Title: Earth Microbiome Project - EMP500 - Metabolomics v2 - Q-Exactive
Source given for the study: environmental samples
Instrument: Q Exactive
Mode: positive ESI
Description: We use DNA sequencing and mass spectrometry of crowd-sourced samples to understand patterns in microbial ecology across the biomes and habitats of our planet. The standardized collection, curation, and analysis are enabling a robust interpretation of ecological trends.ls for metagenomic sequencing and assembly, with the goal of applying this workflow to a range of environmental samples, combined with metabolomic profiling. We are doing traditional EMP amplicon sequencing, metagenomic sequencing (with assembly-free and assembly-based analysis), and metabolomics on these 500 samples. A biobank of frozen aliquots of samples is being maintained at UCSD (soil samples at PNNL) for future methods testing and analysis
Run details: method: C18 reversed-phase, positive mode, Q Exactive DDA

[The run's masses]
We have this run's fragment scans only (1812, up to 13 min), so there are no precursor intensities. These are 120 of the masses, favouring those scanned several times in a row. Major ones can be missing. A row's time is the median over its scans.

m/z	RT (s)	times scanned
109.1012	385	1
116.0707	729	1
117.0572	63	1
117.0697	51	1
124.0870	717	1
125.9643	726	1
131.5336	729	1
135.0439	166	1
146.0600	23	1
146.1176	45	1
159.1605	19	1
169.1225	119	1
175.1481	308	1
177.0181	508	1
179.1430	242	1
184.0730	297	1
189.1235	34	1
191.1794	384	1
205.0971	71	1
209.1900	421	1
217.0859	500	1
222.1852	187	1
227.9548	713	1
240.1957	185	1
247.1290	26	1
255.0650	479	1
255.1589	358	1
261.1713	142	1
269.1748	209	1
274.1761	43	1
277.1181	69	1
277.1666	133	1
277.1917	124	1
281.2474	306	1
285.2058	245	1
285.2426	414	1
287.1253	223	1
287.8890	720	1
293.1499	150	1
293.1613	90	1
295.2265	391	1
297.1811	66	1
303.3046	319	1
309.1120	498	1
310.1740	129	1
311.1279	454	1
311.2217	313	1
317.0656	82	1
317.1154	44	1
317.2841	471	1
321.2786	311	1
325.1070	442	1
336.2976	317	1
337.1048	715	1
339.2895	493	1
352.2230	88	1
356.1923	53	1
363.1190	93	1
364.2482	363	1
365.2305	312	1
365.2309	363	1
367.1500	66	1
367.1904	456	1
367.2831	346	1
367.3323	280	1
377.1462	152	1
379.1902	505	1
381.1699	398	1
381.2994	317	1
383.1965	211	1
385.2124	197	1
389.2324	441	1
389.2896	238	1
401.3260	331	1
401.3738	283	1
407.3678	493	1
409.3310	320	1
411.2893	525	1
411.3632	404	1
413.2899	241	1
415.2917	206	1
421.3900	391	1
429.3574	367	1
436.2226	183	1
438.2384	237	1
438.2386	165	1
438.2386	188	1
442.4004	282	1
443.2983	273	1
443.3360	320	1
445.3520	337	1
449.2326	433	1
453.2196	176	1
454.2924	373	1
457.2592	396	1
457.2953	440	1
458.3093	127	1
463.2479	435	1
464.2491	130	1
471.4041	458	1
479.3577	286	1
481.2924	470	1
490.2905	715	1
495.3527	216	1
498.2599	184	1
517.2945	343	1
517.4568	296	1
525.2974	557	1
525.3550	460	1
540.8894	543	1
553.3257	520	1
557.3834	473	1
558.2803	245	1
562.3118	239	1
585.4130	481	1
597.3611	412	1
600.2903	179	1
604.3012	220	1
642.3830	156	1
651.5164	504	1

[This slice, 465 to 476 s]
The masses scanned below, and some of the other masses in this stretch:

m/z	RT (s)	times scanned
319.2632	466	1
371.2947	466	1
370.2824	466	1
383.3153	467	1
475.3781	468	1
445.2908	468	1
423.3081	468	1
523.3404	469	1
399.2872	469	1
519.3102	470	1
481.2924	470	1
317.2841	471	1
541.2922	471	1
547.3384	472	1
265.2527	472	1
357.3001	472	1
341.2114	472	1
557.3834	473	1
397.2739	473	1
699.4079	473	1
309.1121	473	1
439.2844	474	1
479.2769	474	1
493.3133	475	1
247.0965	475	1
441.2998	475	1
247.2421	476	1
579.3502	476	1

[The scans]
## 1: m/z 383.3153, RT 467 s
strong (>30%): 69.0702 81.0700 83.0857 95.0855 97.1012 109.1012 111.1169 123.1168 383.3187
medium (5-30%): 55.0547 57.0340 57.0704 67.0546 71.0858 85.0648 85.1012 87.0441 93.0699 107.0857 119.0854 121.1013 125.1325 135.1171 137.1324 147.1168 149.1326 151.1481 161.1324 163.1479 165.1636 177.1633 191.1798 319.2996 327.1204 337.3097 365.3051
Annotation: Ion formula C23H43O4+; adduct and structure open. Confidence 1.00.
Assigned peaks: m/z 383.3187 precursor; m/z 365.3051 C23H41O3+ loss of H2O; m/z 337.3097 C22H41O2+ loss of CH2O2; m/z 319.2996 C22H39O+ loss of CH2O2 + H2O; m/z 191.1798 C14H23+; m/z 177.1633 C13H21+; m/z 165.1636 C12H21+; m/z 163.1479 C12H19+; m/z 161.1324 C12H17+; m/z 151.1481 C11H19+; m/z 149.1326 C11H17+; m/z 147.1168 C11H15+; m/z 137.1324 C10H17+; m/z 125.1325 C9H17+; m/z 119.0854 C9H11+; m/z 111.1169 C8H15+; m/z 109.1012 C8H13+; m/z 107.0857 C8H11+; m/z 97.1012 C7H13+; m/z 95.0855 C7H11+; m/z 93.0699 C7H9+; m/z 87.0441 C4H7O2+; m/z 85.1012 C6H13+; m/z 85.0648 C5H9O+; m/z 83.0857 C6H11+; m/z 81.0700 C6H9+; m/z 71.0858 C5H11+; m/z 69.0702 C5H9+; m/z 67.0546 C5H7+; m/z 57.0704 C4H9+; m/z 57.0340 C3H5O+; m/z 55.0547 C4H7+

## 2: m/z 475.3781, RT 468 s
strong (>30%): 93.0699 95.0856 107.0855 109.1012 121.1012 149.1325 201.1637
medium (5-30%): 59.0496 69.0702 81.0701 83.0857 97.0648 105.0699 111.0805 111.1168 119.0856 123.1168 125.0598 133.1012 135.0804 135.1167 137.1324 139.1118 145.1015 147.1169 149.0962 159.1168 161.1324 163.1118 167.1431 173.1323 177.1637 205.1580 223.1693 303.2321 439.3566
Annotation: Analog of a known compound (CC(C(O)C=CC(C)(C)O)C1CCC2(C)C3C(=O)C=C4C(CCC(O)C4(C)C)C3(C)CCC12C); mass difference +2.0157, +H2. 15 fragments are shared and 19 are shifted. So [M+H]+ of C30H50O4. The scaffold is a hypothesis.
Assigned peaks: m/z 205.1580 C14H21O+; m/z 201.1637 C15H21+; m/z 177.1637 C13H21+; m/z 173.1323 C13H17+; m/z 163.1118 C11H15O+; m/z 161.1324 C12H17+; m/z 159.1168 C12H15+; m/z 149.1325 C11H17+; m/z 149.0962 C10H13O+; m/z 147.1169 C11H15+; m/z 145.1015 C11H13+; m/z 137.1324 C10H17+; m/z 135.0804 C9H11O+; m/z 119.0856 C9H11+; m/z 111.1168 C8H15+; m/z 111.0805 C7H11O+; m/z 109.1012 C8H13+; m/z 107.0855 C8H11+; m/z 105.0699 C8H9+; m/z 97.0648 C6H9O+; m/z 95.0856 C7H11+; m/z 93.0699 C7H9+; m/z 83.0857 C6H11+; m/z 81.0701 C6H9+; m/z 69.0702 C5H9+

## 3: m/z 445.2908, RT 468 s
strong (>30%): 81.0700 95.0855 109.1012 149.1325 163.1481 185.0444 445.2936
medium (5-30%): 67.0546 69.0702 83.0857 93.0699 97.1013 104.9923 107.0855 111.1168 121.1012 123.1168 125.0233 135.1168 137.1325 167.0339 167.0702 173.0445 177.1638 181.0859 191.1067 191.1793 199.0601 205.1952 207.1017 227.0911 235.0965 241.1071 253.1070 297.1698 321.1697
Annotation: By mass alone: 173.0445 C7H9O5+, 163.1481 C12H19+, 149.1325 C11H17+, 137.1325 C10H17+, 125.0233 C6H5O3+, 111.1168 C8H15+, 109.1012 C8H13+, 107.0855 C8H11+, 97.1013 C7H13+, 95.0855 C7H11+, 93.0699 C7H9+, 83.0857 C6H11+, 81.0700 C6H9+, 69.0702 C5H9+, 67.0546 C5H7+.

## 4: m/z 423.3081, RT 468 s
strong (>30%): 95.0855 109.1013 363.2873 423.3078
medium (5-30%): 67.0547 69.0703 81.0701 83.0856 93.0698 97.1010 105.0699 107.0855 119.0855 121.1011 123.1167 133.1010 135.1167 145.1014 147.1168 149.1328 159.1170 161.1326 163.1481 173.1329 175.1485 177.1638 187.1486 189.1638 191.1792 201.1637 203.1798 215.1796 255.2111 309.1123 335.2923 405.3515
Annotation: Mass differences fit C2H4O2 to 363.2873. By mass alone: 173.1329 C13H17+, 163.1481 C12H19+, 161.1326 C12H17+, 159.1170 C12H15+, 149.1328 C11H17+, 147.1168 C11H15+, 145.1014 C11H13+, 119.0855 C9H11+, 109.1013 C8H13+, 107.0855 C8H11+, 105.0699 C8H9+, 97.1010 C7H13+, 95.0855 C7H11+, 93.0698 C7H9+, 83.0856 C6H11+, 81.0701 C6H9+, 69.0703 C5H9+, 67.0547 C5H7+. Candidate ion formulas, none certain: C23H44NaO5+, score 0.12.

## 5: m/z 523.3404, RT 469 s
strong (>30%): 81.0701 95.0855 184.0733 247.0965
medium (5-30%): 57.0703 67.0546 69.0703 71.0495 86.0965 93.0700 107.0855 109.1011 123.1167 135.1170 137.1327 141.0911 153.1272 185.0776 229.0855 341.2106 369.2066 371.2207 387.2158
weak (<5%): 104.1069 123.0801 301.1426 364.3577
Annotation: By mass alone: 153.1272 C10H17O+, 141.0911 C8H13O2+, 137.1327 C10H17+, 109.1011 C8H13+, 107.0855 C8H11+, 95.0855 C7H11+, 93.0700 C7H9+, 86.0965 C5H12N+, 81.0701 C6H9+, 71.0495 C4H7O+, 69.0703 C5H9+, 67.0546 C5H7+, 57.0703 C4H9+. Candidate ion formulas, none certain: C33H47O5+, score 0.18.

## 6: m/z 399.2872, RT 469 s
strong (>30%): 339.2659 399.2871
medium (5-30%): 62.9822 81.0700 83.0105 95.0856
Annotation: C24H40NaO3+; most likely C24H40O3 as [M+Na]+. No structure assigned. Confidence 0.98.
Structure candidates for C24H40O3 [M+Na]+, most likely first: CC(=O)OC1CCC2(C)C3CCC4C(C)(C)C(O)CCC4(C)C3CCC12C 0.07; CC(=O)OC1CCC2(C)C(CCC3C2CCC2(C)C3CCC2C(C)(C)O)C1 0.03; other 0.90
Assigned peaks: m/z 399.2871 precursor; m/z 339.2659 C22H36NaO+ loss of C2H4O2; m/z 95.0856 C7H11+; m/z 83.0105 C2H4NaO2+; m/z 81.0700 C6H9+

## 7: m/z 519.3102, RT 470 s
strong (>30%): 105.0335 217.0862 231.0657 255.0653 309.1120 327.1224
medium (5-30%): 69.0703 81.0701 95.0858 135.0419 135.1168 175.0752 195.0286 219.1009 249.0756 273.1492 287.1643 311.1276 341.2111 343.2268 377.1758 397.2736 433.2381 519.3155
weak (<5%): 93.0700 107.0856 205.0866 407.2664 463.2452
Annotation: Best ion formula, uncertain: C33H43O5+. Another ion of the same compound would help confirm this. Confidence 0.90.
Assigned peaks: m/z 519.3155 precursor; m/z 433.2381 C28H33O4+ loss of C5H10O; m/z 397.2736 C26H37O3+; m/z 377.1758 C24H25O4+; m/z 343.2268 C22H31O3+; m/z 341.2111 C22H29O3+; m/z 327.1224 C19H19O5+; m/z 311.1276 C19H19O4+; m/z 309.1120 C19H17O4+; m/z 287.1643 C18H23O3+; m/z 273.1492 C17H21O3+; m/z 255.0653 C15H11O4+; m/z 249.0756 C13H13O5+; m/z 231.0657 C13H11O4+; m/z 219.1009 C13H15O3+; m/z 217.0862 C13H13O3+; m/z 205.0866 C12H13O3+; m/z 195.0286 C9H7O5+; m/z 175.0752 C11H11O2+; m/z 107.0856 C8H11+; m/z 105.0335 C7H5O+; m/z 95.0858 C7H11+; m/z 93.0700 C7H9+; m/z 81.0701 C6H9+; m/z 69.0703 C5H9+

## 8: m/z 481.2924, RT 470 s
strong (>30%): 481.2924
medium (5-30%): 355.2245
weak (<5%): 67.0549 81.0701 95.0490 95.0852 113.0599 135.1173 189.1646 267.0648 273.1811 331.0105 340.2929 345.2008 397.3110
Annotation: C28H42NaO5+; most likely C28H42O5 as [M+Na]+. No structure assigned. A better scan would help confirm this. Confidence 0.87.
Assigned peaks: m/z 481.2924 precursor; m/z 397.3110 C27H41O2+ loss of CHNaO3; m/z 355.2245 C21H32NaO3+; m/z 189.1646 C14H21+; m/z 113.0599 C6H9O2+; m/z 95.0852 C7H11+; m/z 95.0490 C6H7O+; m/z 81.0701 C6H9+; m/z 67.0549 C5H7+

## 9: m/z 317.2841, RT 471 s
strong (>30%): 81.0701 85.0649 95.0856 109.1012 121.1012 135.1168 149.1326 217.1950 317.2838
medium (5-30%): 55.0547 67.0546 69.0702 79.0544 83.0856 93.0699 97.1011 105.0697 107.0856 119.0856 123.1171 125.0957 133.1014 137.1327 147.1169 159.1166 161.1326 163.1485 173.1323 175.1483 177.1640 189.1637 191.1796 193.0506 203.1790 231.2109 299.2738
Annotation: Ion formula C22H37O+; adduct and structure open. Confidence 0.99.
Structure candidates for C22H36O [M+H]+, most likely first: CC(=O)C1(C)CCC2C3CCC4CCCCC4(C)C3CCC21C 0.10; CCC1CCC2C3CCC4CC(=O)C(C)CC4(C)C3CCC12C 0.08; other 0.82
Assigned peaks: m/z 317.2838 precursor; m/z 299.2738 C22H35+ loss of H2O; m/z 231.2109 C17H27+ loss of C5H10O; m/z 217.1950 C16H25+; m/z 203.1790 C15H23+; m/z 191.1796 C14H23+; m/z 189.1637 C14H21+; m/z 177.1640 C13H21+; m/z 175.1483 C13H19+; m/z 173.1323 C13H17+; m/z 163.1485 C12H19+; m/z 161.1326 C12H17+; m/z 159.1166 C12H15+; m/z 149.1326 C11H17+; m/z 147.1169 C11H15+; m/z 137.1327 C10H17+; m/z 125.0957 C8H13O+; m/z 119.0856 C9H11+; m/z 109.1012 C8H13+; m/z 107.0856 C8H11+; m/z 105.0697 C8H9+; m/z 97.1011 C7H13+; m/z 95.0856 C7H11+; m/z 93.0699 C7H9+; m/z 85.0649 C5H9O+; m/z 83.0856 C6H11+; m/z 81.0701 C6H9+; m/z 79.0544 C6H7+; m/z 69.0702 C5H9+; m/z 67.0546 C5H7+; m/z 55.0547 C4H7+

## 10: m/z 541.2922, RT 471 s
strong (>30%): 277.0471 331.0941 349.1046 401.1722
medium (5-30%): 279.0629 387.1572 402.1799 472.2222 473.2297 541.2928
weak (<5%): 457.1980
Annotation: C33H42NaO5+; most likely C33H42O5 as [M+Na]+. No structure assigned. Another ion of the same compound would help confirm this. Confidence 0.75.
Assigned peaks: m/z 541.2928 precursor; m/z 473.2297 C28H34NaO5+ loss of C5H8; m/z 457.1980 C27H30NaO5+ loss of C6H12; m/z 402.1799 C24H27NaO4+•; m/z 401.1722 C24H26NaO4+; m/z 387.1572 C23H24NaO4+; m/z 349.1046 C19H18NaO5+; m/z 331.0941 C19H16NaO4+; m/z 279.0629 C15H12NaO4+; m/z 277.0471 C15H10NaO4+

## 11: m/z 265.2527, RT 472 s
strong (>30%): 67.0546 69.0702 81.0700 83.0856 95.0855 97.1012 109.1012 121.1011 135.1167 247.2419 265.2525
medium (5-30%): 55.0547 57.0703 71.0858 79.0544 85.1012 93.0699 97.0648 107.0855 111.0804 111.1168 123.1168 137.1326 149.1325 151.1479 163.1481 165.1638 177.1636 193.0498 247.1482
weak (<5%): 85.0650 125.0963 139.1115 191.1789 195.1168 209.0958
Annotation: Ion formula C18H33O+; adduct and structure open. Confidence 1.00. Class: Fatty Acyls.
Assigned peaks: m/z 265.2525 precursor; m/z 247.2419 C18H31+ loss of H2O; m/z 191.1789 C14H23+ loss of C4H10O; m/z 177.1636 C13H21+ loss of C5H12O; m/z 165.1638 C12H21+; m/z 163.1481 C12H19+; m/z 151.1479 C11H19+; m/z 149.1325 C11H17+; m/z 139.1115 C9H15O+; m/z 137.1326 C10H17+; m/z 125.0963 C8H13O+; m/z 111.1168 C8H15+; m/z 111.0804 C7H11O+; m/z 109.1012 C8H13+; m/z 107.0855 C8H11+; m/z 97.1012 C7H13+; m/z 97.0648 C6H9O+; m/z 95.0855 C7H11+; m/z 93.0699 C7H9+; m/z 85.1012 C6H13+; m/z 85.0650 C5H9O+; m/z 83.0856 C6H11+; m/z 81.0700 C6H9+; m/z 79.0544 C6H7+; m/z 71.0858 C5H11+; m/z 69.0702 C5H9+; m/z 67.0546 C5H7+; m/z 57.0703 C4H9+; m/z 55.0547 C4H7+

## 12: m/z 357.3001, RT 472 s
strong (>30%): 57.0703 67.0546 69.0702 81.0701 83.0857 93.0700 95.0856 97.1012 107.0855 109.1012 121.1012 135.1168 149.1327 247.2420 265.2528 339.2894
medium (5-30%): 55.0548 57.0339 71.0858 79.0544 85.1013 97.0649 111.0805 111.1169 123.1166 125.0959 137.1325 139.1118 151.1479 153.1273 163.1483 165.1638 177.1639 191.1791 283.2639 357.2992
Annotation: [M+H]+ of MG 18:1, C21H40O4. Confidence 0.97.
Assigned peaks: m/z 357.2992 precursor; m/z 339.2894 C21H39O3+ loss of H2O; m/z 283.2639 C18H35O2+ loss of C3H6O2; m/z 265.2528 C18H33O+ loss of C3H8O3; m/z 247.2420 C18H31+; m/z 191.1791 C14H23+; m/z 177.1639 C13H21+; m/z 165.1638 C12H21+; m/z 163.1483 C12H19+; m/z 153.1273 C10H17O+; m/z 151.1479 C11H19+; m/z 149.1327 C11H17+; m/z 139.1118 C9H15O+; m/z 137.1325 C10H17+; m/z 125.0959 C8H13O+; m/z 111.1169 C8H15+; m/z 111.0805 C7H11O+; m/z 109.1012 C8H13+; m/z 107.0855 C8H11+; m/z 97.1012 C7H13+; m/z 97.0649 C6H9O+; m/z 95.0856 C7H11+; m/z 93.0700 C7H9+; m/z 85.1013 C6H13+; m/z 83.0857 C6H11+; m/z 81.0701 C6H9+; m/z 79.0544 C6H7+; m/z 71.0858 C5H11+; m/z 69.0702 C5H9+; m/z 67.0546 C5H7+; m/z 57.0703 C4H9+; m/z 57.0339 C3H5O+; m/z 55.0548 C4H7+

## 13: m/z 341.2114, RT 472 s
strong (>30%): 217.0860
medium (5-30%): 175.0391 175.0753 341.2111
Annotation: Ion formula C22H29O3+; adduct and structure open. Confidence 1.00.
Assigned peaks: m/z 341.2111 precursor; m/z 217.0860 C13H13O3+; m/z 175.0753 C11H11O2+; m/z 175.0391 C10H7O3+

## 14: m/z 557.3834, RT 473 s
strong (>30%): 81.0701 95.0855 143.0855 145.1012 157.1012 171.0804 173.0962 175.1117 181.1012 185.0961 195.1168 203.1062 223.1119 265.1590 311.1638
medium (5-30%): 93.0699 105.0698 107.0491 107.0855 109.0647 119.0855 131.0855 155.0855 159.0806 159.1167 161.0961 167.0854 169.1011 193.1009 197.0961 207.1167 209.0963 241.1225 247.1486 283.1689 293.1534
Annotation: Best ion formula, uncertain: C34H53O6+. Confidence 0.85.
Assigned peaks: m/z 311.1638 C20H23O3+; m/z 293.1534 C20H21O2+; m/z 283.1689 C19H23O2+; m/z 265.1590 C19H21O+; m/z 247.1486 C19H19+; m/z 241.1225 C16H17O2+; m/z 223.1119 C16H15O+; m/z 209.0963 C15H13O+; m/z 207.1167 C16H15+; m/z 203.1062 C13H15O2+; m/z 197.0961 C14H13O+; m/z 195.1168 C15H15+; m/z 193.1009 C15H13+; m/z 185.0961 C13H13O+; m/z 181.1012 C14H13+; m/z 175.1117 C12H15O+; m/z 173.0962 C12H13O+; m/z 171.0804 C12H11O+; m/z 169.1011 C13H13+; m/z 167.0854 C13H11+; m/z 161.0961 C11H13O+; m/z 159.1167 C12H15+; m/z 159.0806 C11H11O+; m/z 157.1012 C12H13+; m/z 155.0855 C12H11+; m/z 145.1012 C11H13+; m/z 143.0855 C11H11+; m/z 131.0855 C10H11+; m/z 119.0855 C9H11+; m/z 109.0647 C7H9O+; m/z 107.0855 C8H11+; m/z 107.0491 C7H7O+; m/z 105.0698 C8H9+; m/z 95.0855 C7H11+; m/z 93.0699 C7H9+; m/z 81.0701 C6H9+

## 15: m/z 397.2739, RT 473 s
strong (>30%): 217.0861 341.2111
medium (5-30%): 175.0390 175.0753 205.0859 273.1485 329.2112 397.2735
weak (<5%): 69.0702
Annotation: Ion formula C26H37O3+; adduct and structure open. Confidence 1.00.
Assigned peaks: m/z 397.2735 precursor; m/z 341.2111 C22H29O3+ loss of C4H8; m/z 329.2112 C21H29O3+ loss of C5H8; m/z 273.1485 C17H21O3+; m/z 217.0861 C13H13O3+; m/z 205.0859 C12H13O3+; m/z 175.0753 C11H11O2+; m/z 175.0390 C10H7O3+; m/z 69.0702 C5H9+

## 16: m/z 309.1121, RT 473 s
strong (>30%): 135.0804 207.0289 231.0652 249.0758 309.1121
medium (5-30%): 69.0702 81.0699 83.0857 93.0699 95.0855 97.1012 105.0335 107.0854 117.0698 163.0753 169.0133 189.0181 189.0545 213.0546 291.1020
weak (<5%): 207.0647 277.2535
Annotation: C19H17O4+; most likely C19H16O4 as [M+H]+. No structure assigned. Confidence 0.97.
Assigned peaks: m/z 309.1121 precursor; m/z 291.1020 C19H15O3+ loss of H2O; m/z 231.0652 C13H11O4+ loss of C6H6; m/z 213.0546 C13H9O3+ loss of C6H8O; m/z 207.0647 C11H11O4+; m/z 189.0545 C11H9O3+; m/z 163.0753 C10H11O2+; m/z 135.0804 C9H11O+; m/z 117.0698 C9H9+; m/z 107.0854 C8H11+; m/z 105.0335 C7H5O+; m/z 95.0855 C7H11+; m/z 93.0699 C7H9+; m/z 81.0699 C6H9+; m/z 69.0702 C5H9+

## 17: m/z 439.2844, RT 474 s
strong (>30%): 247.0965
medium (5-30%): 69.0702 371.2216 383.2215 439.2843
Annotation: C28H39O4+; most likely C28H38O4 as [M+H]+. No structure assigned. Confidence 0.73.
Assigned peaks: m/z 439.2843 precursor; m/z 383.2215 C24H31O4+ loss of C4H8; m/z 371.2216 C23H31O4+ loss of C5H8; m/z 247.0965 C14H15O4+; m/z 69.0702 C5H9+

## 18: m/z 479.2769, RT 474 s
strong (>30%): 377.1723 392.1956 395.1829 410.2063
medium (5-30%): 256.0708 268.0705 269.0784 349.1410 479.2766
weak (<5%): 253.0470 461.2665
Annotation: Best ion formula, uncertain: C28H40NaO5+. Another ion of the same compound would help confirm this. Confidence 0.74.
Assigned peaks: m/z 479.2766 precursor; m/z 461.2665 C28H38NaO4+ loss of H2O; m/z 410.2063 C23H31NaO5+•; m/z 395.1829 C22H28NaO5+ loss of C6H12; m/z 392.1956 C23H29NaO4+•; m/z 377.1723 C22H26NaO4+; m/z 349.1410 C20H22NaO4+; m/z 269.0784 C14H14NaO4+; m/z 253.0470 C13H10NaO4+

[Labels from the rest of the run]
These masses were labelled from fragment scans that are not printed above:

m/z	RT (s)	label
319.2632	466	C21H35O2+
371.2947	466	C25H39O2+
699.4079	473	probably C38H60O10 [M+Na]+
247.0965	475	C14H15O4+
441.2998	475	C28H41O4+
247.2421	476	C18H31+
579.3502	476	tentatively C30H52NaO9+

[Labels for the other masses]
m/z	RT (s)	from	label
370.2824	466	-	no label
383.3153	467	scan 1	C23H43O4+
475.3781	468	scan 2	probably C30H50O4 [M+H]+
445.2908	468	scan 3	no label
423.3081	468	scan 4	no label
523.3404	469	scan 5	no label
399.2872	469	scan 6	probably C24H40O3 [M+Na]+
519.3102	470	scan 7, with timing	probably [M+H]+ of the molecule that gives 541.2922 (C33H42O5)
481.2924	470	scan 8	probably C28H42O5 [M+Na]+
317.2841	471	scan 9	C22H37O+
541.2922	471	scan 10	probably C33H42O5 [M+Na]+
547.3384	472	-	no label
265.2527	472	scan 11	C18H33O+
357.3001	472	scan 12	MG 18:1, C21H40O4 [M+H]+
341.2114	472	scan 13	C22H29O3+
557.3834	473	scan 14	tentatively C34H53O6+
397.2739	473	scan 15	C26H37O3+
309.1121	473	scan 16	probably C19H16O4 [M+H]+
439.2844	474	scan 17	probably C28H38O4 [M+H]+
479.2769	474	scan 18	tentatively C28H40NaO5+
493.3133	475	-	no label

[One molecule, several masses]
- At 471 s, 2 masses probably come from one molecule, C33H42O5: 541.2922 [M+Na]+ and 519.3102 [M+H]+.